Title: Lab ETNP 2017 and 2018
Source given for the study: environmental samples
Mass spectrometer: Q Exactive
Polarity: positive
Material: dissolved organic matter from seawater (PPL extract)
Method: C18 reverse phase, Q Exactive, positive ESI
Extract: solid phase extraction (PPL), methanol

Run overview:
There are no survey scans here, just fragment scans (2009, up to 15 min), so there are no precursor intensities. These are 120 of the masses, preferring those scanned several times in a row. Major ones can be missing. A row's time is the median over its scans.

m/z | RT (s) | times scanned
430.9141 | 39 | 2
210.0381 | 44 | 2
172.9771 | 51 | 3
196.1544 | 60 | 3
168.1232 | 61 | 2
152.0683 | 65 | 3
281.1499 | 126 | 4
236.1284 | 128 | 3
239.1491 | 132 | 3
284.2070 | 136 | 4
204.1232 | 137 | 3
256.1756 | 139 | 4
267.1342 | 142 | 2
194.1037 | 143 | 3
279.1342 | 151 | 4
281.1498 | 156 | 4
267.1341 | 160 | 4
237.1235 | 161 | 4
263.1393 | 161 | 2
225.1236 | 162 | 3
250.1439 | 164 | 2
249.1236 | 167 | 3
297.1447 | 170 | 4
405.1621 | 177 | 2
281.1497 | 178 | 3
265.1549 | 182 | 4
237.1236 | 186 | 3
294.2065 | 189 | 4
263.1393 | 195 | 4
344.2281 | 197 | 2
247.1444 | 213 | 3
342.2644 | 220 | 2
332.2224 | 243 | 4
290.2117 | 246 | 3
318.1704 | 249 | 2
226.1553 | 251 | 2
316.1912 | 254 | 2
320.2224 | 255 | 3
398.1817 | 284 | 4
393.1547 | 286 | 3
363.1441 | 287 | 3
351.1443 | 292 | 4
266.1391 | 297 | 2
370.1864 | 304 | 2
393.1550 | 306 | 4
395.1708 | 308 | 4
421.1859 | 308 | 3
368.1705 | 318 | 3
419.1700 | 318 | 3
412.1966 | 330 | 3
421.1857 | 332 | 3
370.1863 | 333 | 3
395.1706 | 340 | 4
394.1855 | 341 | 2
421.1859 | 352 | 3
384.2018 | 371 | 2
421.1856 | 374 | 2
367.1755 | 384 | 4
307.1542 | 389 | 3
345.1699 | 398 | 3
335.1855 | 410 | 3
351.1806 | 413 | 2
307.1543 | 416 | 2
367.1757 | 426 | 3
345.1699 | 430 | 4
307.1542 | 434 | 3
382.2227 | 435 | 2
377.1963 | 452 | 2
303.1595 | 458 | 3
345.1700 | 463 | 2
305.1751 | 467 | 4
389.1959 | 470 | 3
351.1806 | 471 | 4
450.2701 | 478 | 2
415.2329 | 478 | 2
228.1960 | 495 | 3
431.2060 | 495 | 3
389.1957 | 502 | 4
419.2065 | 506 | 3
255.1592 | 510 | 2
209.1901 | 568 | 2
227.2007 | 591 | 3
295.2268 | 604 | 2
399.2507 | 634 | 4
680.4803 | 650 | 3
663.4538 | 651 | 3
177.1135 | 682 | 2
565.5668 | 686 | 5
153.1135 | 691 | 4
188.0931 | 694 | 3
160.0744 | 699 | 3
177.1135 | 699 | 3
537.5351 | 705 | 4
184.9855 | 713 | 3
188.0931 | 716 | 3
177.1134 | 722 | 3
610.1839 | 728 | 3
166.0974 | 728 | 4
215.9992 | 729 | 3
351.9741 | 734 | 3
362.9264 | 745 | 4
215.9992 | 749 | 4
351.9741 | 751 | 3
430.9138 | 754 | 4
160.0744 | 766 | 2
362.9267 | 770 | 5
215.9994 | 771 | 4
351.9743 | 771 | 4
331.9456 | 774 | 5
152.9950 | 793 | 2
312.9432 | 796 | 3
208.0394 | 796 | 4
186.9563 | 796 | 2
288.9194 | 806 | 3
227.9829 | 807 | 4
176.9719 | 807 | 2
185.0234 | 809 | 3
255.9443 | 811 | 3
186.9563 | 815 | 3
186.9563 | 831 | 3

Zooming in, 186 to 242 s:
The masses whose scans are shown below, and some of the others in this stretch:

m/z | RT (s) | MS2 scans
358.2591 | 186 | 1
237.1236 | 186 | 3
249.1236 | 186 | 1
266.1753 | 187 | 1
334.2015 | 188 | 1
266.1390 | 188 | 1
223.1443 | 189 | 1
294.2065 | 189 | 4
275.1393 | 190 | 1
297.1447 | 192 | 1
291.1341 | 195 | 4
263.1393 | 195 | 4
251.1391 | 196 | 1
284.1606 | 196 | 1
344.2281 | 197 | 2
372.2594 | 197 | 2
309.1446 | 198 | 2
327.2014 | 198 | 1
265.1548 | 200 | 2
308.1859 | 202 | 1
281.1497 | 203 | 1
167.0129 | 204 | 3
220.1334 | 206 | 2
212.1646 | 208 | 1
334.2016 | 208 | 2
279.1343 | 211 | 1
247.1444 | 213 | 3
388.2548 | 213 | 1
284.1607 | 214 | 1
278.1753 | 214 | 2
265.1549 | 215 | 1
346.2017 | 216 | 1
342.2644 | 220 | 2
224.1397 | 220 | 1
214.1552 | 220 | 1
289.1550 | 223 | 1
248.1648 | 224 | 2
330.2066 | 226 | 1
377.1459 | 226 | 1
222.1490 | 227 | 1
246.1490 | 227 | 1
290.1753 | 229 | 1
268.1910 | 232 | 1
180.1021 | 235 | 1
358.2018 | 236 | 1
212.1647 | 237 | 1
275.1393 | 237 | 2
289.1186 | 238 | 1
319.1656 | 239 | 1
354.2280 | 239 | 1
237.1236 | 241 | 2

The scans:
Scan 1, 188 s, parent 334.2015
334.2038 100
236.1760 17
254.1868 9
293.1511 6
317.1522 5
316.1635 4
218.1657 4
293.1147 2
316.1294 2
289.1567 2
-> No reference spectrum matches. Formula: undetermined.

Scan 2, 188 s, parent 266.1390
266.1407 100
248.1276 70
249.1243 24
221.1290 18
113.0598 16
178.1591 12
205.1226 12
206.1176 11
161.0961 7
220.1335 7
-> Ion formula C14H20NO4+; adduct and structure open.
Peak assignments:
  266.1407: precursor
  248.1276: C14H18NO3+ (loss of H2O)
  220.1335: C13H18NO2+ (loss of CH2O2)
  206.1176: C12H16NO2+ (loss of C2H4O2)
  205.1226: C13H17O2+ (loss of CH3NO2)
  178.1591: C12H20N+ (loss of C2O4)
  161.0961: C11H13O+ (loss of C3H7NO3)
  113.0598: C6H9O2+ (loss of C8H11NO2)

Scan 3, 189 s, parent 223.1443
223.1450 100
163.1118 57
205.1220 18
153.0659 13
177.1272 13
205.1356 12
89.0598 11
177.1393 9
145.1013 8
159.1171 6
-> Ion formula C12H19N2O2+; adduct and structure open.
Peak assignments:
  223.1450: precursor
  177.1393: C11H17N2+ (loss of CH2O2)
  163.1118: C11H15O+ (loss of CH4N2O)
  153.0659: C7H9N2O2+ (loss of C5H10)
  145.1013: C11H13+ (loss of CH6N2O2)

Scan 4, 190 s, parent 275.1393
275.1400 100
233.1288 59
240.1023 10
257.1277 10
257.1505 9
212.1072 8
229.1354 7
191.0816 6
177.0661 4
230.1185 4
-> Ion formula C15H19N2O3+; adduct and structure open.
Peak assignments:
  275.1400: precursor
  257.1277: C15H17N2O2+ (loss of H2O)
  240.1023: C15H14NO2+ (loss of H2O + NH3)
  233.1288: C13H17N2O2+ (loss of C2H2O)
  230.1185: C14H16NO2+ (loss of CH3NO)
  212.1072: C14H14NO+ (loss of CH5NO2)
  191.0816: C10H11N2O2+ (loss of C5H8O)
  177.0661: C9H9N2O2+ (loss of C6H10O)

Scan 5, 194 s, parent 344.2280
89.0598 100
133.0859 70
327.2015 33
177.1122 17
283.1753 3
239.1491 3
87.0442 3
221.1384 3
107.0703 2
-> heptaethylene glycol, OCCOCCOCCOCCOCCOCCOCCO; C14H30O8, [M+NH4]+. No standard was run.
Peak assignments:
  327.2015: C14H31O8+ (loss of NH3)
  177.1122: C8H17O4+
  133.0859: C6H13O3+
  89.0598: C4H9O2+
Ranked candidates for C14H30O8 [M+NH4]+:
  heptaethylene glycol, OCCOCCOCCOCCOCCOCCOCCO 96%
  not listed 4%

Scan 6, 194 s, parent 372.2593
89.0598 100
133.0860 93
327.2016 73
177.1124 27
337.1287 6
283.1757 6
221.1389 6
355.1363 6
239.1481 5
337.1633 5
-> Ion C16H38NO8+, likely [M+NH4]+ of C16H34O8; structure open.
Peak assignments:
  327.2016: C14H31O8+ (loss of C2H7N)
  283.1757: C12H27O7+ (loss of C4H11NO)
  177.1124: C8H17O4+
  133.0860: C6H13O3+
  89.0598: C4H9O2+
Ranked candidates for C16H34O8 [M+NH4]+:
  CCOCCOCCOCCOCCOCCOCCOCCO 20%
  not listed 80%

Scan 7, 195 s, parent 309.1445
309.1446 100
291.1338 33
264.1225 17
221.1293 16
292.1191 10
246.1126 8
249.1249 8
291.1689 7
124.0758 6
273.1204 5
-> Ion formula C15H21N2O5+; adduct and structure open.
Peak assignments:
  309.1446: precursor
  292.1191: C15H18NO5+ (loss of NH3)
  291.1338: C15H19N2O4+ (loss of H2O)
  264.1225: C14H18NO4+ (loss of CH3NO)
  246.1126: C14H16NO3+ (loss of CH5NO2)
  221.1293: C12H17N2O2+ (loss of C3H4O3)
  124.0758: C7H10NO+ (loss of C8H11NO4)

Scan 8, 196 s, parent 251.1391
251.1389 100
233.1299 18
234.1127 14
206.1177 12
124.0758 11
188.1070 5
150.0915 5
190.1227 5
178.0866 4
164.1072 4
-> Ion C13H19N2O3+, likely [M+H]+ of C13H18N2O3; structure open.
Peak assignments:
  251.1389: precursor
  234.1127: C13H16NO3+ (loss of NH3)
  206.1177: C12H16NO2+ (loss of CH3NO)
  190.1227: C12H16NO+ (loss of CH3NO2)
  188.1070: C12H14NO+ (loss of CH5NO2)
  178.0866: C10H12NO2+ (loss of C3H7NO)
  164.1072: C10H14NO+ (loss of C3H5NO2)
  150.0915: C9H12NO+ (loss of C4H7NO2)
  124.0758: C7H10NO+ (loss of C6H9NO2)

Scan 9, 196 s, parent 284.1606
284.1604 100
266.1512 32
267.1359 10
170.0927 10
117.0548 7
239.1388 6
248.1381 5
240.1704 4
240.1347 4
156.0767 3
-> Ion formula probably C13H22N3O4+. Another ion of the same compound would help confirm this.

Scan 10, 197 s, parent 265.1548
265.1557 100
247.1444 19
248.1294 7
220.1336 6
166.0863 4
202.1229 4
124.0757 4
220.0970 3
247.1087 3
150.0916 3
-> Ion formula C14H21N2O3+; adduct and structure open.
Peak assignments:
  265.1557: precursor
  247.1444: C14H19N2O2+ (loss of H2O)
  220.1336: C13H18NO2+ (loss of CH3NO)
  220.0970: C12H14NO3+ (loss of C2H7N)
  202.1229: C13H16NO+ (loss of CH5NO2)
  166.0863: C9H12NO2+ (loss of C5H9NO)
  150.0916: C9H12NO+ (loss of C5H9NO2)
  124.0757: C7H10NO+ (loss of C7H11NO2)

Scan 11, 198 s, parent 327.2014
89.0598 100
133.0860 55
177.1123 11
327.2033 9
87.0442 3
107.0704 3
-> Appears at about the same time as scan 5, and the two masses fit one molecule, C14H30O8, as [M+NH4]+ there and [M+H]+ here. The ion is then C14H31O8+.
Peak assignments:
  327.2033: precursor
  177.1123: C8H17O4+ (loss of C6H14O4)
  133.0860: C6H13O3+ (loss of C8H18O5)
  89.0598: C4H9O2+

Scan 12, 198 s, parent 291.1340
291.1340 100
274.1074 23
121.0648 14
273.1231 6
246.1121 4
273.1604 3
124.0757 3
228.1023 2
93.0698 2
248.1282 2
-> Ion formula C15H19N2O4+; adduct and structure open.
Peak assignments:
  291.1340: precursor
  274.1074: C15H16NO4+ (loss of NH3)
  273.1231: C15H17N2O3+ (loss of H2O)
  248.1282: C14H18NO3+ (loss of HNCO)
  246.1121: C14H16NO3+ (loss of CH3NO)
  228.1023: C14H14NO2+ (loss of CH5NO2)
  124.0757: C7H10NO+ (loss of C8H9NO3)
  121.0648: C8H9O+ (loss of C7H10N2O3)
  93.0698: C7H9+ (loss of C8H10N2O4)

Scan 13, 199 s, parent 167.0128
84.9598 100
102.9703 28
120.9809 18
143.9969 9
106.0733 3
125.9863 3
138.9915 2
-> Likely inorganic or metal-containing ion.

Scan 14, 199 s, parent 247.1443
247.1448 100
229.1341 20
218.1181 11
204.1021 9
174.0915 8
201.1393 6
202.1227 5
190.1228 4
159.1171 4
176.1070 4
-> Ion formula C14H19N2O2+; adduct and structure open.
Peak assignments:
  247.1448: precursor
  229.1341: C14H17N2O+ (loss of H2O)
  218.1181: C13H16NO2+ (loss of CH3N)
  204.1021: C12H14NO2+ (loss of C2H5N)
  202.1227: C13H16NO+ (loss of CH3NO)
  201.1393: C13H17N2+ (loss of CH2O2)
  190.1228: C12H16NO+ (loss of C2H3NO)
  176.1070: C11H14NO+ (loss of C3H5NO)
  174.0915: C11H12NO+ (loss of C3H7NO)
  159.1171: C12H15+ (loss of C2H4N2O2)

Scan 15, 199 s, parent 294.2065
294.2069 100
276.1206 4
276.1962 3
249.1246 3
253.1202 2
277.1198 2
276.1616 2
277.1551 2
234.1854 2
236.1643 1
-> Ion formula C17H28NO3+; adduct and structure open.

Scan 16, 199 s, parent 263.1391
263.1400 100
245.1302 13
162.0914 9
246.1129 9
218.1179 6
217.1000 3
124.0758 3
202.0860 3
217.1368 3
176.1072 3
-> Ion formula C14H19N2O3+; adduct and structure open.
Peak assignments:
  263.1400: precursor
  246.1129: C14H16NO3+ (loss of NH3)
  218.1179: C13H16NO2+ (loss of CH3NO)
  202.0860: C12H12NO2+ (loss of C2H7NO)
  176.1072: C11H14NO+ (loss of C3H5NO2)
  162.0914: C10H12NO+ (loss of C4H7NO2)
  124.0758: C7H10NO+ (loss of C7H9NO2)

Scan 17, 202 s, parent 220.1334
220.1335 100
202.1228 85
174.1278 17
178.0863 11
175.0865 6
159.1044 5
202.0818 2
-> Ion formula C13H18NO2+; adduct and structure open.
Peak assignments:
  220.1335: precursor
  202.1228: C13H16NO+ (loss of H2O)
  178.0863: C10H12NO2+ (loss of C3H6)
  174.1278: C12H16N+ (loss of CH2O2)

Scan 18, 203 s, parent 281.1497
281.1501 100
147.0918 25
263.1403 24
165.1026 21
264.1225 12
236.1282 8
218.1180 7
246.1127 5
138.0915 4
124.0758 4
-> Ion formula probably C14H21N2O4+.
Peak assignments:
  281.1501: precursor
  264.1225: C14H18NO4+ (loss of NH3)
  246.1127: C14H16NO3+ (loss of H2O + NH3)
  236.1282: C13H18NO3+ (loss of CH3NO)
  218.1180: C13H16NO2+ (loss of CH5NO2)
  165.1026: C9H13N2O+ (loss of C5H8O3)
  147.0918: C9H11N2+ (loss of C5H10O4)
  138.0915: C8H12NO+ (loss of C6H9NO3)
  124.0758: C7H10NO+ (loss of C7H11NO3)

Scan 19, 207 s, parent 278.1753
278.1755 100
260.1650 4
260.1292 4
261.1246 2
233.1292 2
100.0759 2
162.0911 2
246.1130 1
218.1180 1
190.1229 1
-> Ion formula C16H24NO3+; adduct and structure open.
Peak assignments:
  278.1755: precursor
  260.1650: C16H22NO2+ (loss of H2O)
  218.1180: C13H16NO2+ (loss of C3H8O)
  190.1229: C12H16NO+ (loss of C4H8O2)
  162.0911: C10H12NO+ (loss of C6H12O2)
  100.0759: C5H10NO+ (loss of C11H14O2)

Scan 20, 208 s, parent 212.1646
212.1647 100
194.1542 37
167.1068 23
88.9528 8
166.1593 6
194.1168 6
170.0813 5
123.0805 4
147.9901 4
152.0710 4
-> Ion formula C12H22NO2+; adduct and structure open.
Peak assignments:
  212.1647: precursor
  194.1542: C12H20NO+ (loss of H2O)
  167.1068: C10H15O2+ (loss of C2H7N)
  166.1593: C11H20N+ (loss of CH2O2)
  123.0805: C8H11O+ (loss of C4H11NO)

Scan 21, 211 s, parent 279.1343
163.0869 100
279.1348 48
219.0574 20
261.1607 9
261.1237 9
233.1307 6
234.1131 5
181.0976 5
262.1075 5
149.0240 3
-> Ion formula probably C14H19N2O4+.
Peak assignments:
  279.1348: precursor
  262.1075: C14H16NO4+ (loss of NH3)
  261.1237: C14H17N2O3+ (loss of H2O)
  234.1131: C13H16NO3+ (loss of CH3NO)
  181.0976: C9H13N2O2+ (loss of C5H6O2)
  163.0869: C9H11N2O+ (loss of C5H8O3)

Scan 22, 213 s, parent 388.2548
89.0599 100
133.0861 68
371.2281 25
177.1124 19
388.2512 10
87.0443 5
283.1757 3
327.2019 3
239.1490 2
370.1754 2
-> Octaethylene glycol, OCCOCCOCCOCCOCCOCCOCCOCCO; C16H34O9, [M+NH4]+. No standard was run.
Peak assignments:
  388.2512: precursor
  371.2281: C16H35O9+ (loss of NH3)
  177.1124: C8H17O4+
  133.0861: C6H13O3+
  89.0599: C4H9O2+
  87.0443: C4H7O2+
Ranked candidates for C16H34O9 [M+NH4]+:
  Octaethylene glycol, OCCOCCOCCOCCOCCOCCOCCOCCO 91%
  not listed 9%

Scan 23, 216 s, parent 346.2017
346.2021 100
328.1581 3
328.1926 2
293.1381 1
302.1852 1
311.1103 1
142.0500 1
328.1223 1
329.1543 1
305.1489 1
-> Ion formula probably C20H28NO4+. A better scan would help confirm this.

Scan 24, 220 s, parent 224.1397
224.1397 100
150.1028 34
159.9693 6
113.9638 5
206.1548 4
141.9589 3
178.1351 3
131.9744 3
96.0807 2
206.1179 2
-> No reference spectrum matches. Candidate ion formulas, none certain: C11H18N3O2+ 0.15. By mass alone: 150.1028 C8H12N3+, 96.0807 C6H10N+.

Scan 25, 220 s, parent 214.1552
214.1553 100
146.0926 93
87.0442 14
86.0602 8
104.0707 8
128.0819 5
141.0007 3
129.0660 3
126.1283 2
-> Ion C10H20N3O2+, likely [M+H]+ of C10H19N3O2; structure open.
Peak assignments:
  214.1553: precursor
  146.0926: C5H12N3O2+ (loss of C5H8)
  128.0819: C5H10N3O+ (loss of C5H10O)
  104.0707: C4H10NO2+ (loss of C6H10N2)
  87.0442: C4H7O2+ (loss of C6H13N3)
  86.0602: C4H8NO+ (loss of C6H12N2O)
Ranked candidates for C10H19N3O2 [M+H]+:
  CC(C)=CCNC(N)=NCCCC(=O)O 21%
  N-(3-carboxypropyl)-N-(3-methyl-2-butenyl) guanidine, CC(C)=CCN(CCCC(=O)O)C(=N)N 10%
  CC(C)=CCOC(=O)CCCN=C(N)N (in silico) 6%
  not listed 63%

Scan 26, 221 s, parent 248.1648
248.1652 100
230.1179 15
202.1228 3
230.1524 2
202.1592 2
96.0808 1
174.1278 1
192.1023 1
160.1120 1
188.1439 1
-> Ion C15H22NO2+, likely [M+H]+ of C15H21NO2; structure open.

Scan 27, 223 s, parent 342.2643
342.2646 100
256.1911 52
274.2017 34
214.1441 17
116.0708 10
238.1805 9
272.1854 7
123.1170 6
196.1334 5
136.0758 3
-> Ion formula probably C19H36NO4+.
Peak assignments:
  342.2646: precursor
  274.2017: C14H28NO4+ (loss of C5H8)
  272.1854: C14H26NO4+ (loss of C5H10)
  256.1911: C14H26NO3+ (loss of C5H10O)
  238.1805: C14H24NO2+ (loss of C5H12O2)
  214.1441: C11H20NO3+ (loss of C8H16O)
  196.1334: C11H18NO2+ (loss of C8H18O2)
  136.0758: C8H10NO+
  123.1170: C9H15+
  116.0708: C5H10NO2+

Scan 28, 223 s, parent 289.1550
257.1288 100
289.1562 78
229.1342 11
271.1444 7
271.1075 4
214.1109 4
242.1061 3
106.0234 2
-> Ion formula C16H21N2O3+; adduct and structure open.
Peak assignments:
  289.1562: precursor
  271.1444: C16H19N2O2+ (loss of H2O)
  257.1288: C15H17N2O2+ (loss of CH4O)
  229.1342: C14H17N2O+ (loss of C2H4O2)

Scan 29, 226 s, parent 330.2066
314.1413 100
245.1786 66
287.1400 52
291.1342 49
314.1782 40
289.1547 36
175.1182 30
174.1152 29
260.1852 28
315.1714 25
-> Ion C20H28NO3+, likely [M+H]+ of C20H27NO3; structure open.

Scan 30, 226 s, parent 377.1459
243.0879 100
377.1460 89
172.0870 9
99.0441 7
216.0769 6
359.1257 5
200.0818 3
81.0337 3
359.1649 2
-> Riboflavin, C17H20N4O6, [M+H]+, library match (level 2). SMILES Cc1cc2nc3c(O)nc(=O)nc-3n(CC(O)C(O)C(O)CO)c2cc1C.
Peak assignments:
  377.1460: precursor
  243.0879: C12H11N4O2+ (loss of C5H10O4)
  216.0769: C11H10N3O2+ (loss of C6H11NO4)
  200.0818: C11H10N3O+ (loss of C6H11NO5)
  172.0870: C10H10N3+
  99.0441: C5H7O2+
  81.0337: C5H5O+

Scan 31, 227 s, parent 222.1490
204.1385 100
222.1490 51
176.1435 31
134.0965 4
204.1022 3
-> Ion formula C13H20NO2+; adduct and structure open.
Peak assignments:
  222.1490: precursor
  204.1385: C13H18NO+ (loss of H2O)
  176.1435: C12H18N+ (loss of CH2O2)
  134.0965: C9H12N+ (loss of C4H8O2)

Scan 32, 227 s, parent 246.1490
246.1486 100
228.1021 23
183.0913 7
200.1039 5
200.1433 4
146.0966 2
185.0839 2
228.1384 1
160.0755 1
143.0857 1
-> Ion formula probably C15H20NO2+.

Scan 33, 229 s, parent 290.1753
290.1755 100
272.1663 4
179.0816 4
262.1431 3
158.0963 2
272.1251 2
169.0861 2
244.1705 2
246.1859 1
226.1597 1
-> Ion formula probably C17H24NO3+.
Peak assignments:
  290.1755: precursor
  262.1431: C15H20NO3+ (loss of C2H4)
  246.1859: C16H24NO+ (loss of CO2)
  244.1705: C16H22NO+ (loss of CH2O2)
  226.1597: C16H20N+ (loss of CH2O2 + H2O)
  169.0861: C9H13O3+ (loss of C8H11N)
  158.0963: C11H12N+ (loss of C6H12O3)

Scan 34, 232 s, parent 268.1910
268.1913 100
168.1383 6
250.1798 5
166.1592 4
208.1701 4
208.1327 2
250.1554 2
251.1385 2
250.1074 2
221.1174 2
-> Ion formula C15H26NO3+; adduct and structure open.
Peak assignments:
  268.1913: precursor
  250.1798: C15H24NO2+ (loss of H2O)
  208.1701: C13H22NO+ (loss of C2H4O2)
  208.1327: C12H18NO2+ (loss of C3H8O)
  168.1383: C10H18NO+ (loss of C5H8O2)
  166.1592: C11H20N+ (loss of C4H6O3)

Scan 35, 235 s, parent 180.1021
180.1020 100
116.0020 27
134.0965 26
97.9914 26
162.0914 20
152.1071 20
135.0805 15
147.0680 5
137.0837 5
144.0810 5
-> Ion formula C10H14NO2+; adduct and structure open. A better scan would help confirm this.
Peak assignments:
  180.1020: precursor
  162.0914: C10H12NO+ (loss of H2O)
  152.1071: C9H14NO+ (loss of CO)
  147.0680: C9H9NO+•
  144.0810: C10H10N+ (loss of 2 H2O)
  137.0837: C8H11NO+•
  135.0805: C9H11O+ (loss of CH3NO)
  134.0965: C9H12N+ (loss of CH2O2)

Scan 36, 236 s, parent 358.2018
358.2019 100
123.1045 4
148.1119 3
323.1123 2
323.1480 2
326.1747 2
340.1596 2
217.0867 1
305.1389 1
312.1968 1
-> Ion formula C21H28NO4+; adduct and structure open.
Peak assignments:
  358.2019: precursor
  326.1747: C20H24NO3+ (loss of CH4O)
  312.1968: C20H26NO2+ (loss of CH2O2)
  217.0867: C13H13O3+ (loss of C8H15NO)
  148.1119: C10H14N+

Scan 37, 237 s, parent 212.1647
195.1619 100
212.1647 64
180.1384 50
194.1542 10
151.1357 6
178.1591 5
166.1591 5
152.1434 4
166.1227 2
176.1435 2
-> Ion formula C12H22NO2+; adduct and structure open.
Peak assignments:
  212.1647: precursor
  194.1542: C12H20NO+ (loss of H2O)
  180.1384: C11H18NO+ (loss of CH4O)
  166.1591: C11H20N+ (loss of CH2O2)

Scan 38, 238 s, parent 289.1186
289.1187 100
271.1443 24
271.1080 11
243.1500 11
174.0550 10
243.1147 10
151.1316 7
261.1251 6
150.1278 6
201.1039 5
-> Ion formula probably C15H17N2O4+. A better scan would help confirm this.

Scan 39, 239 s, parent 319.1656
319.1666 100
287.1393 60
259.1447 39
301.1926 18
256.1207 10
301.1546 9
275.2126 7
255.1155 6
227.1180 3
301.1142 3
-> Ion C17H23N2O4+, likely [M+H]+ of C17H22N2O4; structure open.
Peak assignments:
  319.1666: precursor
  301.1546: C17H21N2O3+ (loss of H2O)
  287.1393: C16H19N2O3+ (loss of CH4O)
  259.1447: C15H19N2O2+ (loss of C2H4O2)
  256.1207: C15H16N2O2+•
  227.1180: C14H15N2O+ (loss of C3H8O3)

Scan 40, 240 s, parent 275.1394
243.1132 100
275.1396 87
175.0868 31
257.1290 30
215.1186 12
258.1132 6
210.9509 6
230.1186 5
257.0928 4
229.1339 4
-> Ion formula C15H19N2O3+; adduct and structure open.
Peak assignments:
  275.1396: precursor
  258.1132: C15H16NO3+ (loss of NH3)
  257.1290: C15H17N2O2+ (loss of H2O)
  243.1132: C14H15N2O2+ (loss of CH4O)
  230.1186: C14H16NO2+ (loss of CH3NO)
  215.1186: C13H15N2O+ (loss of C2H4O2)
  175.0868: C10H11N2O+ (loss of C5H8O2)

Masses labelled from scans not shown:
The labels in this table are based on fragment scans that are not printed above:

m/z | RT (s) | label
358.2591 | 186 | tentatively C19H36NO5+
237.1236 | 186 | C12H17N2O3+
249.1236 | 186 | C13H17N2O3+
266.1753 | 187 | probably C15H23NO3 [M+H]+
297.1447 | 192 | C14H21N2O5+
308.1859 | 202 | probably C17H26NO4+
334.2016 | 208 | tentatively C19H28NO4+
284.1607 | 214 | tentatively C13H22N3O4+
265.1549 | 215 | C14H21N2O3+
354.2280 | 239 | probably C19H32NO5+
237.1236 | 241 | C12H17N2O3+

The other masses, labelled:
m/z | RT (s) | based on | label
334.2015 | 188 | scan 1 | unknown
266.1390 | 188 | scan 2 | C14H20NO4+
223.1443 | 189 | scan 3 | C12H19N2O2+
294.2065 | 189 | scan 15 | probably C17H28NO3+
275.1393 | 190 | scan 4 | C15H19N2O3+
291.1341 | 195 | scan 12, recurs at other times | C15H19N2O4+ (perhaps background, or a peak's tail)
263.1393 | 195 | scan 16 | C14H19N2O3+
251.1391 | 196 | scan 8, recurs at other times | probably C13H18N2O3 [M+H]+ (perhaps background, or a peak's tail)
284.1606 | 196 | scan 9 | tentatively C13H22N3O4+
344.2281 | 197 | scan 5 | heptaethylene glycol, C14H30O8 [M+NH4]+, usually a lab contaminant
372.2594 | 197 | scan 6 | probably C16H34O8 [M+NH4]+
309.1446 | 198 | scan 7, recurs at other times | C15H21N2O5+ (perhaps background, or a peak's tail)
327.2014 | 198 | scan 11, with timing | probably [M+H]+ of the molecule that gives 344.2281 (heptaethylene glycol), usually a lab contaminant
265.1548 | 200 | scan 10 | C14H21N2O3+
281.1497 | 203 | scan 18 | tentatively C14H21N2O4+
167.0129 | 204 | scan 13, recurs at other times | probably an inorganic or metal-containing ion (perhaps background, or a peak's tail)
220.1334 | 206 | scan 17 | C13H18NO2+
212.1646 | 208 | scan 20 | C12H22NO2+
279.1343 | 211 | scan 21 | tentatively C14H19N2O4+
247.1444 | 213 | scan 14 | C14H19N2O2+
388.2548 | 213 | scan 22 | Octaethylene glycol, C16H34O9 [M+NH4]+, usually a lab contaminant
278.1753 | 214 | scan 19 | C16H24NO3+
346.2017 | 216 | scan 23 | tentatively C20H28NO4+
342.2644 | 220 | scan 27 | tentatively C19H36NO4+
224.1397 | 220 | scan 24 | unknown
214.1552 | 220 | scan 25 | probably C10H19N3O2 [M+H]+
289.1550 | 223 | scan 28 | C16H21N2O3+
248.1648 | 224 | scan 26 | probably C15H21NO2 [M+H]+
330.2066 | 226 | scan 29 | probably C20H27NO3 [M+H]+
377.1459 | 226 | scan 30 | putatively Riboflavin, C17H20N4O6 [M+H]+
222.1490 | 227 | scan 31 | C13H20NO2+
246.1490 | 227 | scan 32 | tentatively C15H20NO2+
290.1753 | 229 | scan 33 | tentatively C17H24NO3+
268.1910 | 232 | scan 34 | C15H26NO3+
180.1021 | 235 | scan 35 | probably C10H14NO2+
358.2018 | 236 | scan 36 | C21H28NO4+
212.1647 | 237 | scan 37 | C12H22NO2+
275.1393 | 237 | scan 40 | C15H19N2O3+
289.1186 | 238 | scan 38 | tentatively C15H17N2O4+
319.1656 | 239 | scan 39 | probably C17H22N2O4 [M+H]+

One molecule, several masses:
- At 197 s, 2 masses probably come from one molecule, heptaethylene glycol (C14H30O8), usually a lab contaminant: 344.2281 [M+NH4]+ and 327.2014 [M+H]+.